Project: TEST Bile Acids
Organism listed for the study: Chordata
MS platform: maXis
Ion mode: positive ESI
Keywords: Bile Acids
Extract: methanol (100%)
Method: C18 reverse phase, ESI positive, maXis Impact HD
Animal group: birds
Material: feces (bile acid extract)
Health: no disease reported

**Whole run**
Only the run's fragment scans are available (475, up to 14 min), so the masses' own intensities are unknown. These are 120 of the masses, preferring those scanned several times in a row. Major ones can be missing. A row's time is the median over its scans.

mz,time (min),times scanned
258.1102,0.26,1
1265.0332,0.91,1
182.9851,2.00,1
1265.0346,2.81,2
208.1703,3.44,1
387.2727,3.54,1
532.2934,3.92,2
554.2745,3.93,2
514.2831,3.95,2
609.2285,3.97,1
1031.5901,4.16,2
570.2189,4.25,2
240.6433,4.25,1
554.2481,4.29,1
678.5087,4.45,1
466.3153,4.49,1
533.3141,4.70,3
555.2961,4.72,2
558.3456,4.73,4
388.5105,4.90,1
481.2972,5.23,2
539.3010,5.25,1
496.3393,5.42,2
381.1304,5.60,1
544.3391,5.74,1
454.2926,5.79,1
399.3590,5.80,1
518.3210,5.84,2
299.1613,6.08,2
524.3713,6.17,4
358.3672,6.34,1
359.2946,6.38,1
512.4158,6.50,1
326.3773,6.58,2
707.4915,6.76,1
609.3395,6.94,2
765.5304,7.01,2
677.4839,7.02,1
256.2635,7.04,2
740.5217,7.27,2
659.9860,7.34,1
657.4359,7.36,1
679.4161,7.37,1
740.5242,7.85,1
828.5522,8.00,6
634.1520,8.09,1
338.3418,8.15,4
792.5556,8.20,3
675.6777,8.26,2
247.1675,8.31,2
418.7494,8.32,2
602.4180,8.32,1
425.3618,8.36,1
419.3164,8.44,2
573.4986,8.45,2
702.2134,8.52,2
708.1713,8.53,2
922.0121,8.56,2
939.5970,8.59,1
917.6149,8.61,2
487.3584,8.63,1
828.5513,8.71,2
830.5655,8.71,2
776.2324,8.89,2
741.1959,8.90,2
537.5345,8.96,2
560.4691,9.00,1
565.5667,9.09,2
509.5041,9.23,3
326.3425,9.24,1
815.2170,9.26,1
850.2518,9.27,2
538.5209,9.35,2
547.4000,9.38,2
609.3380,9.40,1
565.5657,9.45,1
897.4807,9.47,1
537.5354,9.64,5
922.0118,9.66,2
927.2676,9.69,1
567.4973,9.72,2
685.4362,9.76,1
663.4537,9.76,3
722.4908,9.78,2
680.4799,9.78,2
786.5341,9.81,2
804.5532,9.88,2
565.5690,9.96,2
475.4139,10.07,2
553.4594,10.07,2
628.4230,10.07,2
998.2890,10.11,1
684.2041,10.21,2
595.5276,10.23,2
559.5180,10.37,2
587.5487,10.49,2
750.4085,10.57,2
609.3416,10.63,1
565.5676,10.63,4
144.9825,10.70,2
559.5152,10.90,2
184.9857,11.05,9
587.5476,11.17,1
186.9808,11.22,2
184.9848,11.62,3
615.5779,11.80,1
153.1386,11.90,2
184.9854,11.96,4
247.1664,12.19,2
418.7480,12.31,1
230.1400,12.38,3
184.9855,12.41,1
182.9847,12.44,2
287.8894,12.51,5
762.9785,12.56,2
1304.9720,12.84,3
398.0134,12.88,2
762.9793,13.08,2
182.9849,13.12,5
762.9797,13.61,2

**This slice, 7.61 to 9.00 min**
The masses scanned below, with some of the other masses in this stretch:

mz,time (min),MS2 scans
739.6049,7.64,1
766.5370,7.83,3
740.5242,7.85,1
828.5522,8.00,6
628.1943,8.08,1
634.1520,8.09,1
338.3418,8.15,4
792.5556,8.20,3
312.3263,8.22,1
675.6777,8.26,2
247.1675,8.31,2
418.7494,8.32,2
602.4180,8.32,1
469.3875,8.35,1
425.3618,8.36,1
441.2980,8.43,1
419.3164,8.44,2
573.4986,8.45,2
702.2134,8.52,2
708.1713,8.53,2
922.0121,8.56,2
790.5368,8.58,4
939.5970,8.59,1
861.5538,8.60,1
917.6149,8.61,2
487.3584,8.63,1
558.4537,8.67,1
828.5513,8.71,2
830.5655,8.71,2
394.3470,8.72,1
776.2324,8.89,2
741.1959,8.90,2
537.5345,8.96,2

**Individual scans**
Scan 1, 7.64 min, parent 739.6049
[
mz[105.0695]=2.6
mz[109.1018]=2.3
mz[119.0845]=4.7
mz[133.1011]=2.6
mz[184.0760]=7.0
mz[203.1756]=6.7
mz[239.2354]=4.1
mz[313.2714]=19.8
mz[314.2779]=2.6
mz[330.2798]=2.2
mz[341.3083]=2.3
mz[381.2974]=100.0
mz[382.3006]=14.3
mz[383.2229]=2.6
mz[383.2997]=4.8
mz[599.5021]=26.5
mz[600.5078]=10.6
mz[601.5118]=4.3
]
Ion formula C42H84NaO8+; adduct and structure open. A better scan would help confirm this. (p = 0.94).
Annotated peaks: 381.2974 = C21H42NaO4+; 119.0845 = C9H11+

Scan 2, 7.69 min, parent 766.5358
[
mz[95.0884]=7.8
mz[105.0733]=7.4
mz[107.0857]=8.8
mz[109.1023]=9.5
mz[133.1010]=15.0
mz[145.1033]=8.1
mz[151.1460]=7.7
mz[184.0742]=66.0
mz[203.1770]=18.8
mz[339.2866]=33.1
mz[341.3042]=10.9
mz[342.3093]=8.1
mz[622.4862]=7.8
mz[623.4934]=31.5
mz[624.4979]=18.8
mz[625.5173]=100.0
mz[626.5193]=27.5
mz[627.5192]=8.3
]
Tentative composition C43H77NO8P+.

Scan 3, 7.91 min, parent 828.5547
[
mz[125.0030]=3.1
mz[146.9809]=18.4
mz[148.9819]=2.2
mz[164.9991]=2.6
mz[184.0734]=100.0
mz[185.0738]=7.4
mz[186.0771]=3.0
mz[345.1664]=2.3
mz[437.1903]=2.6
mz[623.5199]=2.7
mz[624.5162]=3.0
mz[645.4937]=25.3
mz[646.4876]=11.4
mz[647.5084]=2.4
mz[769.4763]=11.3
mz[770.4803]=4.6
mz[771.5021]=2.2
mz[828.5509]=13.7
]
Tentative composition C46H80NNaO8P+. (p = 0.89). Likely class: Glycerophospholipids.
Annotated peaks: 828.5509 = C46H80NNaO8P+ precursor; 769.4763 = C43H71NaO8P+ (loss of C3H9N); 146.9809 = C2H5NaO4P+

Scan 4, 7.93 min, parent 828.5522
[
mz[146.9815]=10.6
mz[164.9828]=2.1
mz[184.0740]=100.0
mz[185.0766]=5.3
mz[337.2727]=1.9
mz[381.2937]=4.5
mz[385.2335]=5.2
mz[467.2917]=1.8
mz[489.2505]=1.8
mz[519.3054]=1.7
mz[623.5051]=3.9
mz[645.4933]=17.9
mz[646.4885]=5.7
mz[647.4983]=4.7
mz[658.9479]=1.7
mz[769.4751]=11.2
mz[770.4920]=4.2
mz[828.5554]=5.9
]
Tentative composition C46H80NNaO8P+. (p = 0.89). Likely class: Glycerophospholipids.
Annotated peaks: 828.5554 = C46H80NNaO8P+ precursor; 769.4751 = C43H71NaO8P+ (loss of C3H9N); 146.9815 = C2H5NaO4P+

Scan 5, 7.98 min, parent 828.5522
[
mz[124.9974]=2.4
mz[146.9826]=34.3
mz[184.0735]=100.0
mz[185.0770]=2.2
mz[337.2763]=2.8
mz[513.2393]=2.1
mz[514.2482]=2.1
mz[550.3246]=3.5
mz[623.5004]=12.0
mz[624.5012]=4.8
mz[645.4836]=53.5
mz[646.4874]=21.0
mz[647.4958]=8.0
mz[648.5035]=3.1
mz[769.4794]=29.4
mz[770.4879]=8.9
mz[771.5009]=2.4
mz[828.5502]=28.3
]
Tentative composition C46H80NNaO8P+. (p = 0.89).
Annotated peaks: 828.5502 = C46H80NNaO8P+ precursor; 769.4794 = C43H71NaO8P+ (loss of C3H9N); 146.9826 = C2H5NaO4P+

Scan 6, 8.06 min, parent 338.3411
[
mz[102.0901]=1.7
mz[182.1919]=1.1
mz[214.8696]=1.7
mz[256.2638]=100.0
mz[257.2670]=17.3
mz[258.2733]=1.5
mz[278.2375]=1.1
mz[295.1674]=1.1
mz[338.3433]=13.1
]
Likely formula C22H43NO ([M+H]+, ion C22H44NO+). (p = 0.83). Likely class: Fatty Acyls. A better scan would help confirm this.
Annotated peaks: 338.3433 = C22H44NO+ precursor; 256.2638 = C16H34NO+ (loss of C6H10)

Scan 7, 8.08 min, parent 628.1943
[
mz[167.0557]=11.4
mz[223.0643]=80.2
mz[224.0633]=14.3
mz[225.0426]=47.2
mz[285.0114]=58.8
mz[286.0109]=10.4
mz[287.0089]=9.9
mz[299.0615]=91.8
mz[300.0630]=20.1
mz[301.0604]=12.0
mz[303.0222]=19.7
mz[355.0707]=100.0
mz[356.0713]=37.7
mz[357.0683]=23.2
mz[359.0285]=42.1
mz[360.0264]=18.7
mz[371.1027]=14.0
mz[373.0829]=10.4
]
Likely siloxane background ion. (p = 0.95)

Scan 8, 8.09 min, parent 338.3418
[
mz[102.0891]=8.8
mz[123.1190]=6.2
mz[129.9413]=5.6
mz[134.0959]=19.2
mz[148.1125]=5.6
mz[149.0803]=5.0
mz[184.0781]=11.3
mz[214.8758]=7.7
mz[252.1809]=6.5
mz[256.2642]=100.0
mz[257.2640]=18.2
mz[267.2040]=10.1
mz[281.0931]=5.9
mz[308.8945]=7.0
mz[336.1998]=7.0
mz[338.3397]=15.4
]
Tentative composition C22H44NO+. (p = 0.76).
Annotated peaks: 338.3397 = C22H44NO+ precursor; 256.2642 = C16H34NO+ (loss of C6H10)
Structure candidates for C22H43NO [M+H]+, most likely first: N-cyclohexylhexadecanamide, CCCCCCCCCCCCCCCC(=O)NC1CCCCC1 (13%); none of these (87%)

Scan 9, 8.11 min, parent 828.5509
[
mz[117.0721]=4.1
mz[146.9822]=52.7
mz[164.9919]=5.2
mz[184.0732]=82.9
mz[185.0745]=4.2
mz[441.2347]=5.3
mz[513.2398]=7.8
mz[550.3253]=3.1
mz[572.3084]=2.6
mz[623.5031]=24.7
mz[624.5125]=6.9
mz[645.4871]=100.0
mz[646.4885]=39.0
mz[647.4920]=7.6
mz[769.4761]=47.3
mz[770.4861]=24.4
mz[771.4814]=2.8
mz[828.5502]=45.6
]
A weak lead: PC 38:6, C46H80NO8P, [M+Na]+. (p = 0.66).
Annotated peaks: 828.5502 = C46H80NNaO8P+ precursor; 770.4861 = C43H72NaO8P+•; 769.4761 = C43H71NaO8P+ (loss of C3H9N); 164.9919 = C2H7NaO5P+; 146.9822 = C2H5NaO4P+

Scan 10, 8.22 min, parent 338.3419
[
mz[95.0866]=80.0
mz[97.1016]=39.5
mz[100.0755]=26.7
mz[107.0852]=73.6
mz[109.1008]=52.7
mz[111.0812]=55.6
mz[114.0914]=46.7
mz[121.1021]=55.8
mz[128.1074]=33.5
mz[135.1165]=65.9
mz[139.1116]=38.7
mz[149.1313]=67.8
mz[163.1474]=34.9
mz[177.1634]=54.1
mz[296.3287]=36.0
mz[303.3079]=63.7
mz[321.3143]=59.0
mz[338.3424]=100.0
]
Ion formula C22H44NO+; adduct and structure open. (p = 1.00).
Annotated peaks: 338.3424 = C22H44NO+ precursor; 321.3143 = C22H41O+ (loss of NH3); 177.1634 = C13H21+; 163.1474 = C12H19+; 139.1116 = C9H15O+ (loss of C13H29N); 135.1165 = C10H15+; 128.1074 = C7H14NO+; 121.1021 = C9H13+; 114.0914 = C6H12NO+; 111.0812 = C7H11O+; 109.1008 = C8H13+; 107.0852 = C8H11+; 100.0755 = C5H10NO+; 97.1016 = C7H13+

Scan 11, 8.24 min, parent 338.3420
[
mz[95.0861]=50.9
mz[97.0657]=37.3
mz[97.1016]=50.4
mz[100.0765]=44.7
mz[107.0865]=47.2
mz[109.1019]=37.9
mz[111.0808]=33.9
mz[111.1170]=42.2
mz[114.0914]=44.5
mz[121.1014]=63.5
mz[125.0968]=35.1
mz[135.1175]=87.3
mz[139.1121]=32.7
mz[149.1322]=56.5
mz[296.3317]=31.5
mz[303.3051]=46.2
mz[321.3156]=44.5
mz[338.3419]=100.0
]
A weak lead: FA 22:1 amide, C22H43NO, [M+H]+. (p = 0.56).
Annotated peaks: 338.3419 = C22H44NO+ precursor; 321.3156 = C22H41O+ (loss of NH3); 303.3051 = C22H39+ (loss of H2O + NH3); 296.3317 = C20H42N+ (loss of C2H2O); 149.1322 = C11H17+; 139.1121 = C9H15O+ (loss of C13H29N); 135.1175 = C10H15+; 125.0968 = C8H13O+; 121.1014 = C9H13+; 114.0914 = C6H12NO+; 111.1170 = C8H15+; 111.0808 = C7H11O+; 109.1019 = C8H13+; 100.0765 = C5H10NO+; 97.1016 = C7H13+; 97.0657 = C6H9O+; 95.0861 = C7H11+

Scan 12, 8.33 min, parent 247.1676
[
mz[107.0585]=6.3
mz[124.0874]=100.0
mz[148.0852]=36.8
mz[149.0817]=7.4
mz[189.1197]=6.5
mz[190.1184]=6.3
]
Possibly a dimer of the ion at 124.0874. Low-mass fragments fit 149.0817 C7H9N4+, 124.0874 C6H10N3+. No confident formula. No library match.

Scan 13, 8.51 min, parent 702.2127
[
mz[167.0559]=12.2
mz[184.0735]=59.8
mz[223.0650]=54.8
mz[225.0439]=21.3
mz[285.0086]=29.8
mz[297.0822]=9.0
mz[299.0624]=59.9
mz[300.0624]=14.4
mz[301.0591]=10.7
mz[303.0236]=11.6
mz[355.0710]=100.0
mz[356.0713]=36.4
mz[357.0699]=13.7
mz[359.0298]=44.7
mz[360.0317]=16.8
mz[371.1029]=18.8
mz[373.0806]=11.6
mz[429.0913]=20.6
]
Likely siloxane background ion. (p = 0.95)

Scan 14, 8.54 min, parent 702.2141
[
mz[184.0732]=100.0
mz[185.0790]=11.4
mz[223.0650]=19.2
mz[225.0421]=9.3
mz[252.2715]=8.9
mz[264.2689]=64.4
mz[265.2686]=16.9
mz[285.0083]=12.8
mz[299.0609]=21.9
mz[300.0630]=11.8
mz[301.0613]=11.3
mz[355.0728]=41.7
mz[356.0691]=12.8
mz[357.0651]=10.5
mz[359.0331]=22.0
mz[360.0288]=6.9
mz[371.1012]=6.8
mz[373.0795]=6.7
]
Likely siloxane background ion. A better scan would help confirm this. (p = 0.93)

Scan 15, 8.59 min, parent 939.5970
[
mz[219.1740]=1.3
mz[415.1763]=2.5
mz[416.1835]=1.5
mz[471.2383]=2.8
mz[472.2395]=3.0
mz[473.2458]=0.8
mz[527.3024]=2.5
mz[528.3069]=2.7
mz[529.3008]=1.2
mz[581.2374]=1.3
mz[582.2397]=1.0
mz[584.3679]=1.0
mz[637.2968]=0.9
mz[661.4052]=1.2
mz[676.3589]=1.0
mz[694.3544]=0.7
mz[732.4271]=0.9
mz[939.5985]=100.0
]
Tentative composition C56H84NaO10+. (p = 0.57).
Annotated peaks: 939.5985 = C56H84NaO10+ precursor; 661.4052 = C39H58NaO7+; 637.2968 = C34H46NaO10+; 584.3679 = C33H53NaO7+•; 529.3008 = C27H45O10+; 472.2395 = C34H32O2+•; 471.2383 = C27H35O7+; 416.1835 = C23H28O7+•; 415.1763 = C23H27O7+; 219.1740 = C15H23O+
Structure candidates for C56H84O10 [M+Na]+, most likely first: CC(C)(C)c1cc(CCC(=O)OCC(CO)(COC(=O)CCc2cc(C(C)(C)C)c(O)c(C(C)(C)C)c2)COC(=O)CCc2cc(C(C)(C)C)c(O)c(C(C)(C)C)c2)cc(C(C)(C)C)c1O (38%); none of these (62%)

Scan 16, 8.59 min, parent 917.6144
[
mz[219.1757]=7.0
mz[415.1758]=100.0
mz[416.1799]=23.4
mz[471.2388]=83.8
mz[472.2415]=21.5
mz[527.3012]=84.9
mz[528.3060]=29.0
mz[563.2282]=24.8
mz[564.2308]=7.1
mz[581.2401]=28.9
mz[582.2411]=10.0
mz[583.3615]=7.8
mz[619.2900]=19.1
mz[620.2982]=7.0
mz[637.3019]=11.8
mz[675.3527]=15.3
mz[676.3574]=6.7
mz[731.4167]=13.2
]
Tentatively CC(C)(C)c1cc(CCC(=O)OCC(CO)(COC(=O)CCc2cc(C(C)(C)C)c(O)c(C(C)(C)C)c2)COC(=O)CCc2cc(C(C)(C)C)c(O)c(C(C)(C)C)c2)cc(C(C)(C)C)c1O (C56H84O10, [M+H]+). A better scan would help confirm this. (p = 0.60).
Annotated peaks: 731.4167 = C44H59O9+ (loss of C12H26O); 675.3527 = C40H51O9+; 637.3019 = C36H45O10+; 619.2900 = C36H43O9+; 583.3615 = C35H51O7+; 563.2282 = C32H35O9+; 527.3012 = C31H43O7+; 471.2388 = C27H35O7+; 415.1758 = C23H27O7+
Structure candidates for C56H84O10 [M+H]+, most likely first: CC(C)(C)c1cc(CCC(=O)OCC(CO)(COC(=O)CCc2cc(C(C)(C)C)c(O)c(C(C)(C)C)c2)COC(=O)CCc2cc(C(C)(C)C)c(O)c(C(C)(C)C)c2)cc(C(C)(C)C)c1O (60%); none of these (40%)

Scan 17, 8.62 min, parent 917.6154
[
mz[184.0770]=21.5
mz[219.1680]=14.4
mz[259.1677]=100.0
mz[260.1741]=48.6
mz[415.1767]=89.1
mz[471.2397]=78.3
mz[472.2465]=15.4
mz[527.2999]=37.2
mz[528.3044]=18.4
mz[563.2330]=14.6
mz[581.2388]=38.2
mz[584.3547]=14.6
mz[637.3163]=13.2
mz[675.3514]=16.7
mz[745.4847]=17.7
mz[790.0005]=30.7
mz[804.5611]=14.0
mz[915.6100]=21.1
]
Tentative composition C56H85O10+. A better scan would help confirm this.

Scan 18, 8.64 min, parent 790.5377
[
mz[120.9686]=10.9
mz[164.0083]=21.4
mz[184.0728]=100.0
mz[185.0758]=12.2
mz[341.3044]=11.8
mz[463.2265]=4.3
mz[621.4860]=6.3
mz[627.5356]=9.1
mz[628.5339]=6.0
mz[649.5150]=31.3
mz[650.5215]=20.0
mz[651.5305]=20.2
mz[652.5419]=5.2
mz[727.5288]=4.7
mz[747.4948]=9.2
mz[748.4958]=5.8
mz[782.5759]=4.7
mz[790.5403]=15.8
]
Tentative composition C45H77NO8P+. (p = 0.71). Likely class: Glycerophospholipids.
Annotated peaks: 790.5403 = C45H77NO8P+ precursor; 747.4948 = C43H72O8P+ (loss of C2H5N); 627.5356 = C41H71O4+ (loss of C4H6NO4P); 341.3044 = C21H41O3+; 184.0728 = C5H15NO4P+; 120.9686 = C2H2O4P+

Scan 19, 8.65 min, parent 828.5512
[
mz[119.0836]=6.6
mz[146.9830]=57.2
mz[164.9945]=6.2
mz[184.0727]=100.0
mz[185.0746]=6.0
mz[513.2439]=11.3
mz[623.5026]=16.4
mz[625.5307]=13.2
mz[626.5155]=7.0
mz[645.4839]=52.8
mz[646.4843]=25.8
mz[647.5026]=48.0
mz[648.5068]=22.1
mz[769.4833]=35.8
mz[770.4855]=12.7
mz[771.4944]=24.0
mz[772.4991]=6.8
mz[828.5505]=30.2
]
Tentative composition C46H80NNaO8P+. (p = 0.76). Likely class: Glycerophospholipids.
Annotated peaks: 828.5505 = C46H80NNaO8P+ precursor; 771.4944 = C43H73NaO8P+ (loss of C3H7N); 626.5155 = C40H68NO4+

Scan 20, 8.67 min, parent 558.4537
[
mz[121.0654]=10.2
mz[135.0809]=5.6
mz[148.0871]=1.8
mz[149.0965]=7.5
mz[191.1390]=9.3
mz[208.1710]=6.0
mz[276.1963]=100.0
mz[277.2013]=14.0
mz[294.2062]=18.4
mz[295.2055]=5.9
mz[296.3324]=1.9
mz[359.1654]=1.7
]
Low-mass fragments fit 149.0965 C10H13O+, 135.0809 C9H11O+. No confident formula. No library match.

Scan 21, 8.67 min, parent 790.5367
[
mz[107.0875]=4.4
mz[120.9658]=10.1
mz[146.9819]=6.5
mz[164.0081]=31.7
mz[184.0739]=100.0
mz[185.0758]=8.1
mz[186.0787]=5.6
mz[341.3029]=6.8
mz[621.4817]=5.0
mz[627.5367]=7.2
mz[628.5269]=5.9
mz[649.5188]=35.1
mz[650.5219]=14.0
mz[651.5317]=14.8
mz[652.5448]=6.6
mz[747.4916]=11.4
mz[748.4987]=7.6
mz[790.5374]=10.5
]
Tentative composition C45H77NO8P+. (p = 0.71). Likely class: Glycerophospholipids.
Annotated peaks: 790.5374 = C45H77NO8P+ precursor; 649.5188 = C43H69O4+ (loss of C2H8NO4P); 184.0739 = C5H15NO4P+

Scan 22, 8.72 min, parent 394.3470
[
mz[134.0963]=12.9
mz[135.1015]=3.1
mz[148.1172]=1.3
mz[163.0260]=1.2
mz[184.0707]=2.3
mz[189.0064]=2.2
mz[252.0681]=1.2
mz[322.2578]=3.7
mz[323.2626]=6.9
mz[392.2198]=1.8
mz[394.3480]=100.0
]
Ion formula C28H44N+; adduct and structure open. A better scan would help confirm this.

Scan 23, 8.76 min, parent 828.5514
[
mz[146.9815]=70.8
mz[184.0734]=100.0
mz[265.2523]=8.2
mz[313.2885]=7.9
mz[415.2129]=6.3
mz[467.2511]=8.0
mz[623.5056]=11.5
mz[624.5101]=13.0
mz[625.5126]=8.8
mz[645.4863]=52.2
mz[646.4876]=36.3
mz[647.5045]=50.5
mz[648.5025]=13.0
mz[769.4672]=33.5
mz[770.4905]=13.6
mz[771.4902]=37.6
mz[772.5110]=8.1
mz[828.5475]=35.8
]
Tentative composition C46H80NNaO8P+. (p = 0.76). Likely class: Glycerophospholipids.
Annotated peaks: 828.5475 = C46H80NNaO8P+ precursor; 647.5045 = C43H67O4+; 313.2885 = C23H37+; 265.2523 = C18H33O+; 146.9815 = C2H5NaO4P+

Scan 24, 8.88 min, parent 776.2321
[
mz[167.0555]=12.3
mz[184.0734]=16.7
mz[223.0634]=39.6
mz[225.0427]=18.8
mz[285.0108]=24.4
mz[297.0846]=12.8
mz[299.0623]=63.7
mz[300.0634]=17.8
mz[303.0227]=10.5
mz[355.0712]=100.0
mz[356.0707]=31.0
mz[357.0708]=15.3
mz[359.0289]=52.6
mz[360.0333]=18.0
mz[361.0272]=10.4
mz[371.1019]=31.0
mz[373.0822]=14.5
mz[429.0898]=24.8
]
Likely siloxane background ion. (p = 0.95)

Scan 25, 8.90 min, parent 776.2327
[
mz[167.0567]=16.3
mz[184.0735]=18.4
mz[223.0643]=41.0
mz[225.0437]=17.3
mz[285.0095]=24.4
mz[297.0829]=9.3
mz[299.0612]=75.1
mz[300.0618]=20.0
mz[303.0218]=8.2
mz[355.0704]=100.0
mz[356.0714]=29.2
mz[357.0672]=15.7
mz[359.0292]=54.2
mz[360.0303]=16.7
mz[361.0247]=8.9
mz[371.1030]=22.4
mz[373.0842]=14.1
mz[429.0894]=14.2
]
Likely siloxane background ion. (p = 0.95)

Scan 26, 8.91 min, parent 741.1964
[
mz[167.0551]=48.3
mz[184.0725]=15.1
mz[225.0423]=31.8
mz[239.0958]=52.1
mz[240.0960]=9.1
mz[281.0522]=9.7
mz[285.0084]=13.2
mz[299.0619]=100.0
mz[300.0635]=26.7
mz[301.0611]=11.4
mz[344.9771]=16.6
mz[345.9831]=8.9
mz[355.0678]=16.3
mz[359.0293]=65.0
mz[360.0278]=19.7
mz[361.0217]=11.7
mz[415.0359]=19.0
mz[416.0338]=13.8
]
Likely siloxane background ion. (p = 0.95)

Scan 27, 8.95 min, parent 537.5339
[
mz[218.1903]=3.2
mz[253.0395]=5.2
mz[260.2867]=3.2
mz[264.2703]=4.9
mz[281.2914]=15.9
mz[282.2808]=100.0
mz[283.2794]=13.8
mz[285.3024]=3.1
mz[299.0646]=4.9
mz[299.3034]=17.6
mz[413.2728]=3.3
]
Tentative composition C34H69N2O2+. A better scan would help confirm this.

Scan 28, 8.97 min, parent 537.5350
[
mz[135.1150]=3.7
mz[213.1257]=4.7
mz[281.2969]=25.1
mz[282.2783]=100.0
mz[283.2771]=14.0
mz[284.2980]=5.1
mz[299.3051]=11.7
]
Likely formula C34H68N2O2 ([M+H]+, ion C34H69N2O2+). A better scan would help confirm this. (p = 0.92).
Annotated peaks: 299.3051 = C18H39N2O+; 282.2783 = C18H36NO+
Structure candidates for C34H68N2O2 [M+H]+, most likely first: N-[2-(hexadecanoylamino)ethyl]hexadecanamide, CCCCCCCCCCCCCCCC(=O)NCCNC(=O)CCCCCCCCCCCCCCC (41%); 2-hexyl-N-[2-(2-hexyldecanoylamino)ethyl]decanamide, CCCCCCCCC(CCCCCC)C(=O)NCCNC(=O)C(CCCCCC)CCCCCCCC (4%); none of these (55%)

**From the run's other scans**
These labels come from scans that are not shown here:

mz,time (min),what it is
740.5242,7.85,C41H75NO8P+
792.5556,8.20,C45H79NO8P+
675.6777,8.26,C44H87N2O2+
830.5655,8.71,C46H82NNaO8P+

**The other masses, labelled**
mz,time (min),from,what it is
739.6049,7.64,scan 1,probably C42H84NaO8+
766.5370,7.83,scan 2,tentatively C43H77NO8P+
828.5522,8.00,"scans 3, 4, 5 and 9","tentatively PC 38:6, C46H80NO8P [M+Na]+"
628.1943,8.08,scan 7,probably a siloxane background ion
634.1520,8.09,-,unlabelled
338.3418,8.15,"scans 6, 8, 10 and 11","tentatively FA 22:1 amide, C22H43NO [M+H]+, usually a lab contaminant"
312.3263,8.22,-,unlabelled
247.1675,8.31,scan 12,unlabelled
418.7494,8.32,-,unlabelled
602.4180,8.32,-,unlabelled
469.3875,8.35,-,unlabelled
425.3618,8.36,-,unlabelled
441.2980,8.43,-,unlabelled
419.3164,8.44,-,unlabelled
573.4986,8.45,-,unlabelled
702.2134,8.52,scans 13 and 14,probably a siloxane background ion
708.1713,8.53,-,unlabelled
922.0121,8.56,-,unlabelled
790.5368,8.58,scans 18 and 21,tentatively C45H77NO8P+
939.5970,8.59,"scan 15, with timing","probably [M+Na]+ of the molecule that gives 917.6149 (C56H84O10), usually a lab contaminant"
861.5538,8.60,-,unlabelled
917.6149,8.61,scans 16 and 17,"tentatively CC(C)(C)c1cc(CCC(=O)OCC(CO)(COC(=O)CCc2cc(C(C)(C)C)c(O)c(C(C)(C)C)c2)COC(=O)CCc2cc(C(C)(C)C)c(O)c(C(C)(C)C)c2)cc(C(C)(C)C)c1O, C56H84O10 [M+H]+, usually a lab contaminant"
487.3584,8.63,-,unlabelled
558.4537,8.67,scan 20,unlabelled
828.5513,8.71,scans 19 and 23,tentatively C46H80NNaO8P+
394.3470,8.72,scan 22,probably C28H44N+
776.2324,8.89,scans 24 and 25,probably a siloxane background ion
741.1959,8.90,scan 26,probably a siloxane background ion
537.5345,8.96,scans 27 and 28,probably C34H68N2O2 [M+H]+

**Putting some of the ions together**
- At 8.61 min, 2 masses probably come from one molecule, tentatively CC(C)(C)c1cc(CCC(=O)OCC(CO)(COC(=O)CCc2cc(C(C)(C)C)c(O)c(C(C)(C)C)c2)COC(=O)CCc2cc(C(C)(C)C)c(O)c(C(C)(C)C)c2)cc(C(C)(C)C)c1O (C56H84O10), usually a lab contaminant: 917.6149 [M+H]+ and 939.5970 [M+Na]+.